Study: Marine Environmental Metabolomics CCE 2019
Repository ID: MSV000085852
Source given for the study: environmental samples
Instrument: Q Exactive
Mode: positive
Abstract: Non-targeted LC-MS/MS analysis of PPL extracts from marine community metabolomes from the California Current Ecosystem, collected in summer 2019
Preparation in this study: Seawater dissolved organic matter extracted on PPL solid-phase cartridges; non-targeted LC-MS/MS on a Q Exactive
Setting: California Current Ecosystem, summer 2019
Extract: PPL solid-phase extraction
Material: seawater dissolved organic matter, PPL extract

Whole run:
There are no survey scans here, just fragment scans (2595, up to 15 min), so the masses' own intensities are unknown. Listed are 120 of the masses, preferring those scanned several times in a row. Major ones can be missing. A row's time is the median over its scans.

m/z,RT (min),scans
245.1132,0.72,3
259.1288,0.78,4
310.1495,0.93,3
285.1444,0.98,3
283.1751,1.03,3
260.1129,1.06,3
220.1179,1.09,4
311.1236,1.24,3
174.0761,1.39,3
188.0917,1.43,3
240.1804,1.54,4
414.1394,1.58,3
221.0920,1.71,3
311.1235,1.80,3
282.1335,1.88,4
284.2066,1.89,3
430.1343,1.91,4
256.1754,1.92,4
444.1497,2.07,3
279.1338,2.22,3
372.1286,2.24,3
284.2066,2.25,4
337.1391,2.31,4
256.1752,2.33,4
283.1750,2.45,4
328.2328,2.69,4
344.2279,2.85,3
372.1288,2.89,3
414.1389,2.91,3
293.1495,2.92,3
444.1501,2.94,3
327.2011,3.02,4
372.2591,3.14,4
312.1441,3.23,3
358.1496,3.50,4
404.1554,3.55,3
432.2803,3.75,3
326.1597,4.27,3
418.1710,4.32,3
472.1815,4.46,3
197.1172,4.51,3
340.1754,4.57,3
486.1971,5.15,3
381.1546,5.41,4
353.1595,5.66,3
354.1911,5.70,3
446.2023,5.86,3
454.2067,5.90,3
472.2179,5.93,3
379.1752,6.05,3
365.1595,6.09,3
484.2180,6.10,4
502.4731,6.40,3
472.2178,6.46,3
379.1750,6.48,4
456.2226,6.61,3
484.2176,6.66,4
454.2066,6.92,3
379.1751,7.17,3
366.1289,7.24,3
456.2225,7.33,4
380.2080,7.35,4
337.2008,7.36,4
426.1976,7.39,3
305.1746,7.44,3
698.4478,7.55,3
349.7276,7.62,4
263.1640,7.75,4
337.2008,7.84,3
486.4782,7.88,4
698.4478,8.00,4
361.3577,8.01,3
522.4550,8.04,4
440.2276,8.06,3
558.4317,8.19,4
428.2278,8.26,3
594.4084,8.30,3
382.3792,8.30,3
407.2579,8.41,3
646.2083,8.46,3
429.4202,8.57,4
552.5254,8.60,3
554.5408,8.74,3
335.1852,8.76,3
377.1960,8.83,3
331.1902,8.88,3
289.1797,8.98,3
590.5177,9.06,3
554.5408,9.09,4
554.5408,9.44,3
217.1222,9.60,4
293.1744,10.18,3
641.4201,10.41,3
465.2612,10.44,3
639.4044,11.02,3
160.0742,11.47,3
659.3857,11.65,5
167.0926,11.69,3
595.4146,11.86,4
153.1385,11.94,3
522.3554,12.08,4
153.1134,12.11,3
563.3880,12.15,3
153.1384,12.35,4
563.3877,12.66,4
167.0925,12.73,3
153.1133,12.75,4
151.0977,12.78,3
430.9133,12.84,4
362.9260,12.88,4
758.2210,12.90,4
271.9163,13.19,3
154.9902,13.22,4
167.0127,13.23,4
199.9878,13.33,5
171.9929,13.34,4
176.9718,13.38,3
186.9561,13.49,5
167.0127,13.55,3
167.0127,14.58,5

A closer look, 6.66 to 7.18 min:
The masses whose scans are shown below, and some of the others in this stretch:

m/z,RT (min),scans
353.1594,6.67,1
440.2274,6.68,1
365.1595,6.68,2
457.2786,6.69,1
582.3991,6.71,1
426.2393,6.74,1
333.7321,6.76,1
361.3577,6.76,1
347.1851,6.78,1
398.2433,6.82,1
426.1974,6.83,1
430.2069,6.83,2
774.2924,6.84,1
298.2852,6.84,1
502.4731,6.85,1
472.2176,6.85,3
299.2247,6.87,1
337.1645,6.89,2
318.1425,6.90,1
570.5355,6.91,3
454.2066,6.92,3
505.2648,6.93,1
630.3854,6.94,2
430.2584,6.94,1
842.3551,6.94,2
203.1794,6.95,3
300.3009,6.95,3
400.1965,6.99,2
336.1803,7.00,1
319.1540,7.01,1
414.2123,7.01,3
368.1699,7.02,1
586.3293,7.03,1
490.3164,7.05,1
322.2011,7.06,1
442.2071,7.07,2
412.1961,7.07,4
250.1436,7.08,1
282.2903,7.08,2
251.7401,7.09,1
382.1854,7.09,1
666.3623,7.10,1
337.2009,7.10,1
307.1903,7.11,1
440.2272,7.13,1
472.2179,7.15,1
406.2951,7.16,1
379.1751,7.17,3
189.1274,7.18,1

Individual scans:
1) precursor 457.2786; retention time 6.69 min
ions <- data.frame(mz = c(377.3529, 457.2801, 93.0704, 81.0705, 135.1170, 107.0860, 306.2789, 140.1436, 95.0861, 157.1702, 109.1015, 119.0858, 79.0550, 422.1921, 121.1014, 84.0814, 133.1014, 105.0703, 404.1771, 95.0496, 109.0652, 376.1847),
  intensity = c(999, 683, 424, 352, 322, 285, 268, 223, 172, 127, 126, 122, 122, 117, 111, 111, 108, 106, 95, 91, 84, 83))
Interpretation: Low-mass fragments fit 157.1702 C9H21N2+, 140.1436 C9H18N+, 135.1170 C10H15+, 133.1014 C10H13+, 121.1014 C9H13+, 119.0858 C9H11+, 109.1015 C8H13+, 109.0652 C7H9O+, 107.0860 C8H11+, 105.0703 C8H9+, 95.0861 C7H11+, 95.0496 C6H7O+, 93.0704 C7H9+, 84.0814 C5H10N+, 81.0705 C6H9+. No formula scored well. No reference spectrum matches.

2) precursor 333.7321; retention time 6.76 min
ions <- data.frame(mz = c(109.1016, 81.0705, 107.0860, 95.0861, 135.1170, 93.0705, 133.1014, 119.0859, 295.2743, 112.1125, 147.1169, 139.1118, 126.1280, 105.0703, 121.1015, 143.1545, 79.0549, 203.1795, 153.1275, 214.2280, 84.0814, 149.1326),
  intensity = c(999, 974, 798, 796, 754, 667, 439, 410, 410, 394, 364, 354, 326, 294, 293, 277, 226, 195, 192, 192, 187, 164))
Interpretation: Low-mass fragments fit 133.1014 C10H13+, 126.1280 C8H16N+, 121.1015 C9H13+, 119.0859 C9H11+, 112.1125 C7H14N+, 109.1016 C8H13+, 107.0860 C8H11+, 105.0703 C8H9+, 95.0861 C7H11+, 93.0705 C7H9+, 84.0814 C5H10N+, 81.0705 C6H9+, 79.0549 C6H7+. No formula scored well. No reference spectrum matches.

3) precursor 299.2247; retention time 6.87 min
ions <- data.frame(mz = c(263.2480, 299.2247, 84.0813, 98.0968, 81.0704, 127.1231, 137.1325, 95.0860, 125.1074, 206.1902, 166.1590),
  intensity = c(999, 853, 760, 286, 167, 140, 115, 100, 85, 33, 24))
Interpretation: Precursor loses HCl to 263.2480. Low-mass fragments fit 137.1325 C10H17+, 127.1231 C7H15N2+, 125.1074 C7H13N2+, 98.0968 C6H12N+, 95.0860 C7H11+, 84.0813 C5H10N+, 81.0704 C6H9+. No formula scored well. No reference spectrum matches.

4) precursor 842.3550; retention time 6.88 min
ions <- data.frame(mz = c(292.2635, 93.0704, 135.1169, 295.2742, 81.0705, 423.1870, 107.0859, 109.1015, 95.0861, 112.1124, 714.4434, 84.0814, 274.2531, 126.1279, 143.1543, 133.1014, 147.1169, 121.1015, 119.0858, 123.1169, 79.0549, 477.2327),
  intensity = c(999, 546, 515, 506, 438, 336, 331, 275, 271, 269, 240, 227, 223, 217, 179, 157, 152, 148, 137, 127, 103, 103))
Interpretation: Low-mass fragments fit 147.1169 C11H15+, 143.1543 C8H19N2+, 135.1169 C10H15+, 133.1014 C10H13+, 126.1279 C8H16N+, 123.1169 C9H15+, 121.1015 C9H13+, 119.0858 C9H11+, 112.1124 C7H14N+, 109.1015 C8H13+, 107.0859 C8H11+, 95.0861 C7H11+, 93.0704 C7H9+, 84.0814 C5H10N+, 81.0705 C6H9+. No formula scored well. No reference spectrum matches.

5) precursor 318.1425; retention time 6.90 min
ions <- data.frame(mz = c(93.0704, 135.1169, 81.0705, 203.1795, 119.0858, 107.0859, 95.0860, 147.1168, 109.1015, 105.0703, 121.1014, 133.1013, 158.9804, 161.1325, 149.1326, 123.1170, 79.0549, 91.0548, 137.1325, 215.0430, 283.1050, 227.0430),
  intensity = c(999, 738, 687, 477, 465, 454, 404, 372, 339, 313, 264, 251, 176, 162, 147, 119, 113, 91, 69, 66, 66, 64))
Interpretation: Likely formula C15H25BrO ([M+NH4]+, ion C15H29BrNO+).
Assigned peaks: m/z 215.0430 C10H16Br+; m/z 161.1325 C12H17+; m/z 158.9804 C6H8Br+; m/z 149.1326 C11H17+; m/z 147.1168 C11H15+; m/z 137.1325 C10H17+; m/z 135.1169 C10H15+; m/z 133.1013 C10H13+; m/z 123.1170 C9H15+; m/z 121.1014 C9H13+; m/z 119.0858 C9H11+; m/z 109.1015 C8H13+; m/z 107.0859 C8H11+; m/z 105.0703 C8H9+; m/z 95.0860 C7H11+; m/z 93.0704 C7H9+; m/z 91.0548 C7H7+; m/z 81.0705 C6H9+; m/z 79.0549 C6H7+

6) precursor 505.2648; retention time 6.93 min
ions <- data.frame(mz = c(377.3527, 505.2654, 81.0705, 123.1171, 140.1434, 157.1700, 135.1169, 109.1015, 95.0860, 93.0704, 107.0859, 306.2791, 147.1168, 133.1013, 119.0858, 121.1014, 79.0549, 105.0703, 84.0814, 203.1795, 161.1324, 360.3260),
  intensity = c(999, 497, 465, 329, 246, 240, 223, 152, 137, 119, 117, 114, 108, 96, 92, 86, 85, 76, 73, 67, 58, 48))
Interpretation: Low-mass fragments fit 161.1324 C12H17+, 157.1700 C9H21N2+, 147.1168 C11H15+, 140.1434 C9H18N+, 135.1169 C10H15+, 133.1013 C10H13+, 123.1171 C9H15+, 121.1014 C9H13+, 119.0858 C9H11+, 109.1015 C8H13+, 107.0859 C8H11+, 105.0703 C8H9+, 95.0860 C7H11+, 93.0704 C7H9+, 84.0814 C5H10N+, 81.0705 C6H9+, 79.0549 C6H7+. No formula scored well. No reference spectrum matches.

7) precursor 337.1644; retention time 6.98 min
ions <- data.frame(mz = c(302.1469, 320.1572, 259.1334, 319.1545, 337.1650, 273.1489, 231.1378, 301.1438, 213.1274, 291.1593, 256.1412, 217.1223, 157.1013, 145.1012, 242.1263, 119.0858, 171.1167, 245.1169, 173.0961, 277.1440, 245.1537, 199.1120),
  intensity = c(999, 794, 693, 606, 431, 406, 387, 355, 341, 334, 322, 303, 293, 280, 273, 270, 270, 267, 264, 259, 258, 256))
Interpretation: Likely formula C18H24O6 ([M+H]+, ion C18H25O6+).
Assigned peaks: m/z 337.1650 C18H25O6+ (precursor); m/z 319.1545 C18H23O5+; m/z 301.1438 C18H21O4+; m/z 291.1593 C17H23O4+; m/z 277.1440 C16H21O4+; m/z 273.1489 C17H21O3+; m/z 259.1334 C16H19O3+; m/z 245.1537 C16H21O2+; m/z 245.1169 C15H17O3+; m/z 231.1378 C15H19O2+; m/z 217.1223 C14H17O2+; m/z 213.1274 C15H17O+; m/z 199.1120 C14H15O+; m/z 173.0961 C12H13O+; m/z 171.1167 C13H15+; m/z 157.1013 C12H13+; m/z 145.1012 C11H13+; m/z 119.0858 C9H11+

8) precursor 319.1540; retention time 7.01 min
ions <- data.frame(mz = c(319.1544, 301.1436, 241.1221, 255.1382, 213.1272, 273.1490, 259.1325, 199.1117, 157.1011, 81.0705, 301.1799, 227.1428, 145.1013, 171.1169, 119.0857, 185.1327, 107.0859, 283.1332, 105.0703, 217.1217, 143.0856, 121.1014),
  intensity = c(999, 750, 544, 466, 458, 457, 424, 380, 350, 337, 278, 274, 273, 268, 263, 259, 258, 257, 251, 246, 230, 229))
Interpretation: Likely formula C18H22O5 ([M+H]+, ion C18H23O5+).
Assigned peaks: m/z 319.1544 C18H23O5+ (precursor); m/z 301.1436 C18H21O4+; m/z 283.1332 C18H19O3+; m/z 273.1490 C17H21O3+; m/z 255.1382 C17H19O2+; m/z 241.1221 C16H17O2+; m/z 227.1428 C16H19O+; m/z 213.1272 C15H17O+; m/z 199.1117 C14H15O+; m/z 185.1327 C14H17+; m/z 171.1169 C13H15+; m/z 157.1011 C12H13+; m/z 145.1013 C11H13+; m/z 143.0856 C11H11+; m/z 121.1014 C9H13+; m/z 119.0857 C9H11+; m/z 107.0859 C8H11+; m/z 105.0703 C8H9+; m/z 81.0705 C6H9+

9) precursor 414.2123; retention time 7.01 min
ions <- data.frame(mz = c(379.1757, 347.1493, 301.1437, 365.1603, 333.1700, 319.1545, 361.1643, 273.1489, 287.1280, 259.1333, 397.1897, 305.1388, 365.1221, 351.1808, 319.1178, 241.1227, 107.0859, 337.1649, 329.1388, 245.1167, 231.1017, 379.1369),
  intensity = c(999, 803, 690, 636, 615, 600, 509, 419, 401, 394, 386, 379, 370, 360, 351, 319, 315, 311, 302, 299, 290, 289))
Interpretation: Likely formula C20H28O8 ([M+NH4]+, ion C20H32NO8+).
Assigned peaks: m/z 379.1757 C20H27O7+; m/z 365.1603 C19H25O7+; m/z 351.1808 C19H27O6+; m/z 347.1493 C19H23O6+; m/z 337.1649 C18H25O6+; m/z 333.1700 C19H25O5+; m/z 329.1388 C19H21O5+; m/z 319.1545 C18H23O5+; m/z 319.1178 C17H19O6+; m/z 305.1388 C17H21O5+; m/z 301.1437 C18H21O4+; m/z 287.1280 C17H19O4+; m/z 273.1489 C17H21O3+; m/z 107.0859 C8H11+

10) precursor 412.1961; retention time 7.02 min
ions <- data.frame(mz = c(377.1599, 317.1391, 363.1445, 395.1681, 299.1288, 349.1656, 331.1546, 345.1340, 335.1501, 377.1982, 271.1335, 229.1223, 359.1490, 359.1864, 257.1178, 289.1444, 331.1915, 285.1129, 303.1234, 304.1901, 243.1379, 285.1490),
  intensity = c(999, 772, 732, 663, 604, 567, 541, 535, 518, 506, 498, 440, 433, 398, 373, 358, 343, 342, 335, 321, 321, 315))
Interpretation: Likely formula C20H26O8 ([M+NH4]+, ion C20H30NO8+).
Assigned peaks: m/z 377.1599 C20H25O7+; m/z 363.1445 C19H23O7+; m/z 359.1490 C20H23O6+; m/z 349.1656 C19H25O6+; m/z 345.1340 C19H21O6+; m/z 335.1501 C18H23O6+; m/z 331.1546 C19H23O5+; m/z 317.1391 C18H21O5+; m/z 303.1234 C17H19O5+; m/z 299.1288 C18H19O4+; m/z 289.1444 C17H21O4+; m/z 285.1490 C18H21O3+; m/z 285.1129 C17H17O4+; m/z 271.1335 C17H19O3+; m/z 243.1379 C16H19O2+; m/z 229.1223 C15H17O2+

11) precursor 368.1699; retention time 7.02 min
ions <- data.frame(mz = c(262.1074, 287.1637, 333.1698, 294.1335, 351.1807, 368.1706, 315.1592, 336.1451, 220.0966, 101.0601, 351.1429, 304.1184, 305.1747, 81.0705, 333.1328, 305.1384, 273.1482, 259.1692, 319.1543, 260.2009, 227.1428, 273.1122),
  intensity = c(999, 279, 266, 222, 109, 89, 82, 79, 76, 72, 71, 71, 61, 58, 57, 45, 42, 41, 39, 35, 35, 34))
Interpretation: Tentative composition C18H26NO7+.
Assigned peaks: m/z 368.1706 C18H26NO7+ (precursor); m/z 336.1451 C17H22NO6+; m/z 305.1384 C17H21O5+; m/z 304.1184 C16H18NO5+; m/z 294.1335 C15H20NO5+; m/z 262.1074 C14H16NO4+; m/z 259.1692 C17H23O2+; m/z 220.0966 C12H14NO3+; m/z 101.0601 C5H9O2+; m/z 81.0705 C6H9+

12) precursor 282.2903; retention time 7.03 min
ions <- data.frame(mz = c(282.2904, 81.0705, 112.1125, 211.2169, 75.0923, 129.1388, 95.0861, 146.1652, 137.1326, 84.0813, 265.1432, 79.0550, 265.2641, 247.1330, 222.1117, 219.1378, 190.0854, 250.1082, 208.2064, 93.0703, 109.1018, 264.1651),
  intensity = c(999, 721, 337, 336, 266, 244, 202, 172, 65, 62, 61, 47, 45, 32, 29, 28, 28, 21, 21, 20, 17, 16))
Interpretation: Likely formula C17H35N3 ([M+H]+, ion C17H36N3+).
Assigned peaks: m/z 282.2904 C17H36N3+ (precursor); m/z 265.2641 C17H33N2+; m/z 211.2169 C13H27N2+; m/z 146.1652 C7H20N3+; m/z 137.1326 C10H17+; m/z 129.1388 C7H17N2+; m/z 112.1125 C7H14N+; m/z 95.0861 C7H11+; m/z 84.0813 C5H10N+; m/z 81.0705 C6H9+; m/z 79.0550 C6H7+; m/z 75.0923 C3H11N2+
Structure candidates for C17H35N3 [M+H]+, most likely first: CC(C)=CCCC(C)=CCNCCCNCCCCN (in silico) 0.08; CC(C)=CCCC(C)=CCNCCCCNCCCN (in silico) 0.06; none of these 0.86

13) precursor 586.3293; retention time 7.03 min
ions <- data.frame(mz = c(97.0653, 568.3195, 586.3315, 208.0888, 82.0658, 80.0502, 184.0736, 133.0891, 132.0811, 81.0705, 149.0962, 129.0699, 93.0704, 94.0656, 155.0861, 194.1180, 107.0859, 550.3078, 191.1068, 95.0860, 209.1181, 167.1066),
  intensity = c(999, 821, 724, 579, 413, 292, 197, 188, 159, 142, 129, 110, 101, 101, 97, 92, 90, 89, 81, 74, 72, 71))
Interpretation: Precursor loses H2O to 568.3195. Low-mass fragments fit 155.0861 C12H11+, 149.0962 C10H13O+, 132.0811 C9H10N+, 129.0699 C10H9+, 107.0859 C8H11+, 97.0653 C6H9O+, 95.0860 C7H11+, 94.0656 C6H8N+, 93.0704 C7H9+, 82.0658 C5H8N+, 81.0705 C6H9+. No formula scored well. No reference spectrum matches.

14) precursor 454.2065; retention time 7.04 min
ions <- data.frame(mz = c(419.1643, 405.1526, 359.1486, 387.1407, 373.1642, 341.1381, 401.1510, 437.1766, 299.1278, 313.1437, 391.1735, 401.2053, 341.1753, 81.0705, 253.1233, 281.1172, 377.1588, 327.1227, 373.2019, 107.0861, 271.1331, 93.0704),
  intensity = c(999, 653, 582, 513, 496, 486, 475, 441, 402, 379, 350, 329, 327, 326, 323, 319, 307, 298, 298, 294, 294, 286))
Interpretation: Ion formula C22H32NO9+; adduct and structure open.

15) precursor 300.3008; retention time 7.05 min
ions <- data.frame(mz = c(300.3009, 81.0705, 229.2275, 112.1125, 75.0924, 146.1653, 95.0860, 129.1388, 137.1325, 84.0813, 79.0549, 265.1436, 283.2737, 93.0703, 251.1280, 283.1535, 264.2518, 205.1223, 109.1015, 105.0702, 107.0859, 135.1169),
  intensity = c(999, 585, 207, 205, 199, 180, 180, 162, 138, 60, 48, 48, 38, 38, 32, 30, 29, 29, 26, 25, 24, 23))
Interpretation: Likely formula C17H37N3O ([M+H]+, ion C17H38N3O+).
Assigned peaks: m/z 300.3009 C17H38N3O+ (precursor); m/z 229.2275 C13H29N2O+; m/z 146.1653 C7H20N3+; m/z 137.1325 C10H17+; m/z 129.1388 C7H17N2+; m/z 112.1125 C7H14N+; m/z 109.1015 C8H13+; m/z 107.0859 C8H11+; m/z 105.0702 C8H9+; m/z 95.0860 C7H11+; m/z 93.0703 C7H9+; m/z 84.0813 C5H10N+; m/z 81.0705 C6H9+; m/z 79.0549 C6H7+; m/z 75.0924 C3H11N2+

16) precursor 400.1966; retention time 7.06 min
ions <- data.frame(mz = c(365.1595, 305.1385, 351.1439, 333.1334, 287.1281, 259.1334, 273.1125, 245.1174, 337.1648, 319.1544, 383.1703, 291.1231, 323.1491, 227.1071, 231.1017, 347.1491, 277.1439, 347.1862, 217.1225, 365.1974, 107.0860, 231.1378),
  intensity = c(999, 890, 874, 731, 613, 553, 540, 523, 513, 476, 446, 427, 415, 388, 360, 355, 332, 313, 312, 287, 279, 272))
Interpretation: Likely formula C19H26O8 ([M+NH4]+, ion C19H30NO8+).
Assigned peaks: m/z 383.1703 C19H27O8+; m/z 365.1595 C19H25O7+; m/z 351.1439 C18H23O7+; m/z 347.1491 C19H23O6+; m/z 337.1648 C18H25O6+; m/z 333.1334 C18H21O6+; m/z 323.1491 C17H23O6+; m/z 319.1544 C18H23O5+; m/z 305.1385 C17H21O5+; m/z 291.1231 C16H19O5+; m/z 287.1281 C17H19O4+; m/z 277.1439 C16H21O4+; m/z 273.1125 C16H17O4+; m/z 259.1334 C16H19O3+; m/z 231.1378 C15H19O2+; m/z 217.1225 C14H17O2+; m/z 107.0860 C8H11+

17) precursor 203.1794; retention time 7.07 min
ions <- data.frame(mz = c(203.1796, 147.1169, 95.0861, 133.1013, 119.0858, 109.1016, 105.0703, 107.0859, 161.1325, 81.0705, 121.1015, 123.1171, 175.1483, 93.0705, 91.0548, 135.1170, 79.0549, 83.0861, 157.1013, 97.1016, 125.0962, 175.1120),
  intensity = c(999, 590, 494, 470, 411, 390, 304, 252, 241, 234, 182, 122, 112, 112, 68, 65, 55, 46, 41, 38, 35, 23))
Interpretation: Ion formula C15H23+; adduct and structure open.
Assigned peaks: m/z 203.1796 C15H23+ (precursor); m/z 175.1483 C13H19+; m/z 161.1325 C12H17+; m/z 147.1169 C11H15+; m/z 135.1170 C10H15+; m/z 133.1013 C10H13+; m/z 123.1171 C9H15+; m/z 121.1015 C9H13+; m/z 119.0858 C9H11+; m/z 109.1016 C8H13+; m/z 107.0859 C8H11+; m/z 105.0703 C8H9+; m/z 97.1016 C7H13+; m/z 95.0861 C7H11+; m/z 93.0705 C7H9+; m/z 91.0548 C7H7+; m/z 83.0861 C6H11+; m/z 81.0705 C6H9+; m/z 79.0549 C6H7+

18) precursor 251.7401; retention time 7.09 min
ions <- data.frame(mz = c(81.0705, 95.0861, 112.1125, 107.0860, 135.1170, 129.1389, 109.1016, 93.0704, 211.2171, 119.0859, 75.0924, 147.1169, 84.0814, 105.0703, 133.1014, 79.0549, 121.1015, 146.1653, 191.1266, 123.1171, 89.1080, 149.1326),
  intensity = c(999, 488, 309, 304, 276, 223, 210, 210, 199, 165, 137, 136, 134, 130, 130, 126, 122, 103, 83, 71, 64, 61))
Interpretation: No formula scored well. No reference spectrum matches.

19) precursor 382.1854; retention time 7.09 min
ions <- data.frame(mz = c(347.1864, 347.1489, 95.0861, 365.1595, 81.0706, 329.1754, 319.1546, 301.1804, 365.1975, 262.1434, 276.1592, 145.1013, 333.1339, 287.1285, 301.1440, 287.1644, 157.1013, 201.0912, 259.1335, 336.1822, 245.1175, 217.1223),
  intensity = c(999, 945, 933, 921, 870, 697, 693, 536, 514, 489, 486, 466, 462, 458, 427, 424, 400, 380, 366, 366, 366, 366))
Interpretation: Ion formula C19H28NO7+; adduct and structure open.
Assigned peaks: m/z 365.1595 C19H25O7+; m/z 347.1489 C19H23O6+; m/z 336.1822 C18H26NO5+; m/z 333.1339 C18H21O6+; m/z 319.1546 C18H23O5+; m/z 301.1440 C18H21O4+; m/z 287.1644 C18H23O3+; m/z 287.1285 C17H19O4+; m/z 276.1592 C16H22NO3+; m/z 259.1335 C16H19O3+; m/z 245.1175 C15H17O3+; m/z 217.1223 C14H17O2+; m/z 201.0912 C13H13O2+; m/z 157.1013 C12H13+; m/z 145.1013 C11H13+; m/z 95.0861 C7H11+; m/z 81.0706 C6H9+

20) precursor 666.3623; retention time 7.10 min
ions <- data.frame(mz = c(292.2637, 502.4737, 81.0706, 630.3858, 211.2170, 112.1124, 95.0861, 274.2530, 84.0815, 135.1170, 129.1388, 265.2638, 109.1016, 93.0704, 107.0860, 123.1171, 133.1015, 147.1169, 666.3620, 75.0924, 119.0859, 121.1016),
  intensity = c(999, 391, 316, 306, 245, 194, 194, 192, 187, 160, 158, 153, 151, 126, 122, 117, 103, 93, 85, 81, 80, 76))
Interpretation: Low-mass fragments fit 147.1169 C11H15+, 135.1170 C10H15+, 133.1015 C10H13+, 129.1388 C7H17N2+, 123.1171 C9H15+, 121.1016 C9H13+, 119.0859 C9H11+, 112.1124 C7H14N+, 109.1016 C8H13+, 107.0860 C8H11+, 95.0861 C7H11+, 93.0704 C7H9+, 81.0706 C6H9+. No formula scored well. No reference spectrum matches.

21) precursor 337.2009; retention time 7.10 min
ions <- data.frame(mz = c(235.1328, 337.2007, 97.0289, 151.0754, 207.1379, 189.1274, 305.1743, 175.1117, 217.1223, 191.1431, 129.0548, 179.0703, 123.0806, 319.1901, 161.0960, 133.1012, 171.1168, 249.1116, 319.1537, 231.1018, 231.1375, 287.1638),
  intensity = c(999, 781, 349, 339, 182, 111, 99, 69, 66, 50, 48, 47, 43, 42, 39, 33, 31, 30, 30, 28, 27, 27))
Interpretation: Likely formula C19H28O5 ([M+H]+, ion C19H29O5+).
Assigned peaks: m/z 337.2007 C19H29O5+ (precursor); m/z 235.1328 C14H19O3+; m/z 217.1223 C14H17O2+; m/z 207.1379 C13H19O2+; m/z 191.1431 C13H19O+; m/z 189.1274 C13H17O+; m/z 179.0703 C10H11O3+; m/z 175.1117 C12H15O+; m/z 151.0754 C9H11O2+; m/z 129.0548 C6H9O3+; m/z 123.0806 C8H11O+; m/z 97.0289 C5H5O2+

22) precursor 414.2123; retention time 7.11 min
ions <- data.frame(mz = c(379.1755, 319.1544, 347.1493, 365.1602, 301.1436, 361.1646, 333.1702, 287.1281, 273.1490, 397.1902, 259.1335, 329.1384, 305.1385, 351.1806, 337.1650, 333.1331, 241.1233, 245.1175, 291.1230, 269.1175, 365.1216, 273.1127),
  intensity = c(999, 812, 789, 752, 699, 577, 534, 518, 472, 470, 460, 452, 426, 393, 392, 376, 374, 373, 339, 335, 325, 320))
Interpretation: Likely formula C20H28O8 ([M+NH4]+, ion C20H32NO8+).
Assigned peaks: m/z 379.1755 C20H27O7+; m/z 365.1602 C19H25O7+; m/z 361.1646 C20H25O6+; m/z 351.1806 C19H27O6+; m/z 347.1493 C19H23O6+; m/z 337.1650 C18H25O6+; m/z 333.1702 C19H25O5+; m/z 333.1331 C18H21O6+; m/z 329.1384 C19H21O5+; m/z 319.1544 C18H23O5+; m/z 305.1385 C17H21O5+; m/z 301.1436 C18H21O4+; m/z 287.1281 C17H19O4+; m/z 273.1490 C17H21O3+; m/z 269.1175 C17H17O3+

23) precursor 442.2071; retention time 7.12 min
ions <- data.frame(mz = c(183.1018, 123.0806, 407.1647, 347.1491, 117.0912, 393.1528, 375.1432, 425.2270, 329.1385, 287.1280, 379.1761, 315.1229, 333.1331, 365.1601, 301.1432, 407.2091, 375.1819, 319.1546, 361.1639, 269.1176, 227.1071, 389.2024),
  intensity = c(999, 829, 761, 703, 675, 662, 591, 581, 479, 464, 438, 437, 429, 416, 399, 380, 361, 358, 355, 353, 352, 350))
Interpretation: Likely formula C21H28O9 ([M+NH4]+, ion C21H32NO9+).
Assigned peaks: m/z 379.1761 C20H27O7+; m/z 365.1601 C19H25O7+; m/z 347.1491 C19H23O6+; m/z 329.1385 C19H21O5+; m/z 319.1546 C18H23O5+; m/z 315.1229 C18H19O5+; m/z 301.1432 C18H21O4+; m/z 227.1071 C15H15O2+; m/z 183.1018 C10H15O3+; m/z 123.0806 C8H11O+; m/z 117.0912 C6H13O2+

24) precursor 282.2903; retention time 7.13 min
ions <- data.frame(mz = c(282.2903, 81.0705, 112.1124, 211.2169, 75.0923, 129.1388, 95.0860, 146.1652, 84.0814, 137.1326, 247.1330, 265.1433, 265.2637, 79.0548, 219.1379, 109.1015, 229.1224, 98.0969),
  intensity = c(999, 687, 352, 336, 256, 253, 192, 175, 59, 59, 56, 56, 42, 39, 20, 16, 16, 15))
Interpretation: Likely formula C17H35N3 ([M+H]+, ion C17H36N3+).
Assigned peaks: m/z 282.2903 C17H36N3+ (precursor); m/z 265.2637 C17H33N2+; m/z 211.2169 C13H27N2+; m/z 146.1652 C7H20N3+; m/z 137.1326 C10H17+; m/z 129.1388 C7H17N2+; m/z 112.1124 C7H14N+; m/z 95.0860 C7H11+; m/z 84.0814 C5H10N+; m/z 81.0705 C6H9+; m/z 79.0548 C6H7+; m/z 75.0923 C3H11N2+
Structure candidates for C17H35N3 [M+H]+, most likely first: CC(C)=CCCC(C)=CCNCCCNCCCCN (in silico) 0.08; CC(C)=CCCC(C)=CCNCCCCNCCCN (in silico) 0.06; none of these 0.86

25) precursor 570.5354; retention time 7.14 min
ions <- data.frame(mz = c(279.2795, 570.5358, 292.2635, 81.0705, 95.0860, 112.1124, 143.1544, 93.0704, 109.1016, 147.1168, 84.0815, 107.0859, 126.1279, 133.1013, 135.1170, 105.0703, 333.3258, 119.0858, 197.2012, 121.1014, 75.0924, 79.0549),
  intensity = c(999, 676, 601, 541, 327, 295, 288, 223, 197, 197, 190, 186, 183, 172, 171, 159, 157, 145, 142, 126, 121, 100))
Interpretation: Low-mass fragments fit 147.1168 C11H15+, 143.1544 C8H19N2+, 135.1170 C10H15+, 133.1013 C10H13+, 126.1279 C8H16N+, 121.1014 C9H13+, 119.0858 C9H11+, 112.1124 C7H14N+, 109.1016 C8H13+, 107.0859 C8H11+, 105.0703 C8H9+, 95.0860 C7H11+, 93.0704 C7H9+, 84.0815 C5H10N+, 81.0705 C6H9+, 79.0549 C6H7+. Ranked ion formulas (unconfirmed): C37H68N3O+ 0.28. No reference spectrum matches.

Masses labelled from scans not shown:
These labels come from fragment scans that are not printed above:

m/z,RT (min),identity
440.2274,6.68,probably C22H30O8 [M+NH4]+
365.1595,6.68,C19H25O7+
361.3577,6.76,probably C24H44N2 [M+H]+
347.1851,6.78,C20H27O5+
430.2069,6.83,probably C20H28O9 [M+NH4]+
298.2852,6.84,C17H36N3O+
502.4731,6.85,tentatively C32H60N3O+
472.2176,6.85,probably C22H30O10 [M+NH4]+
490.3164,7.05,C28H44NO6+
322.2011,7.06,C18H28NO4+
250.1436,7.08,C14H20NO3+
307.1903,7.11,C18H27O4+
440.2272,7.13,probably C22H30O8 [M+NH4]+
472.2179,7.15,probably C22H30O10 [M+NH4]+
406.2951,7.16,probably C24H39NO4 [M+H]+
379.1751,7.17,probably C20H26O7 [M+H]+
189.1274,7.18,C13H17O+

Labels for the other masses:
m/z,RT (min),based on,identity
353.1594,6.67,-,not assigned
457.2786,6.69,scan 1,not assigned
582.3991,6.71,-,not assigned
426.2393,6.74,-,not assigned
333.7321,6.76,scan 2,not assigned
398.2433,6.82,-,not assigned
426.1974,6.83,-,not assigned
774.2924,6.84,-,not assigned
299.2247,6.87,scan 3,not assigned
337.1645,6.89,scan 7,probably C18H24O6 [M+H]+
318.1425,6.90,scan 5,probably C15H25BrO [M+NH4]+
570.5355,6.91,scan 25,not assigned
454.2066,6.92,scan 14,probably C22H32NO9+
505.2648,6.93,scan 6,not assigned
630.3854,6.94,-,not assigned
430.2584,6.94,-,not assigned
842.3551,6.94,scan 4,not assigned
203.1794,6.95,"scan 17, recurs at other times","C15H23+ (perhaps background, or a peak's tail)"
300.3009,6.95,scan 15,probably C17H37N3O [M+H]+
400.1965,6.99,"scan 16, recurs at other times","probably C19H26O8 [M+NH4]+ (perhaps background, or a peak's tail)"
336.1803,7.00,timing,probably [M+NH4]+ of the molecule that gives 319.1540 (C18H22O5)
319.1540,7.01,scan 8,probably C18H22O5 [M+H]+
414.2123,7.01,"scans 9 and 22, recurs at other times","probably C20H28O8 [M+NH4]+ (perhaps background, or a peak's tail)"
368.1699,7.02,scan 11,tentatively C18H26NO7+
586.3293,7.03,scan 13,not assigned
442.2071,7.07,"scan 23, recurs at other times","probably C21H28O9 [M+NH4]+ (perhaps background, or a peak's tail)"
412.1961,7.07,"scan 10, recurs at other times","probably C20H26O8 [M+NH4]+ (perhaps background, or a peak's tail)"
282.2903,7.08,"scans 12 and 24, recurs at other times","probably C17H35N3 [M+H]+ (perhaps background, or a peak's tail)"
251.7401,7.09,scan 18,not assigned
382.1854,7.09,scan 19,C19H28NO7+
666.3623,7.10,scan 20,not assigned
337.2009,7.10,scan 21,probably C19H28O5 [M+H]+

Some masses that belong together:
- At 7.01 min, 2 masses probably come from one molecule, C18H22O5: 319.1540 [M+H]+ and 336.1803 [M+NH4]+.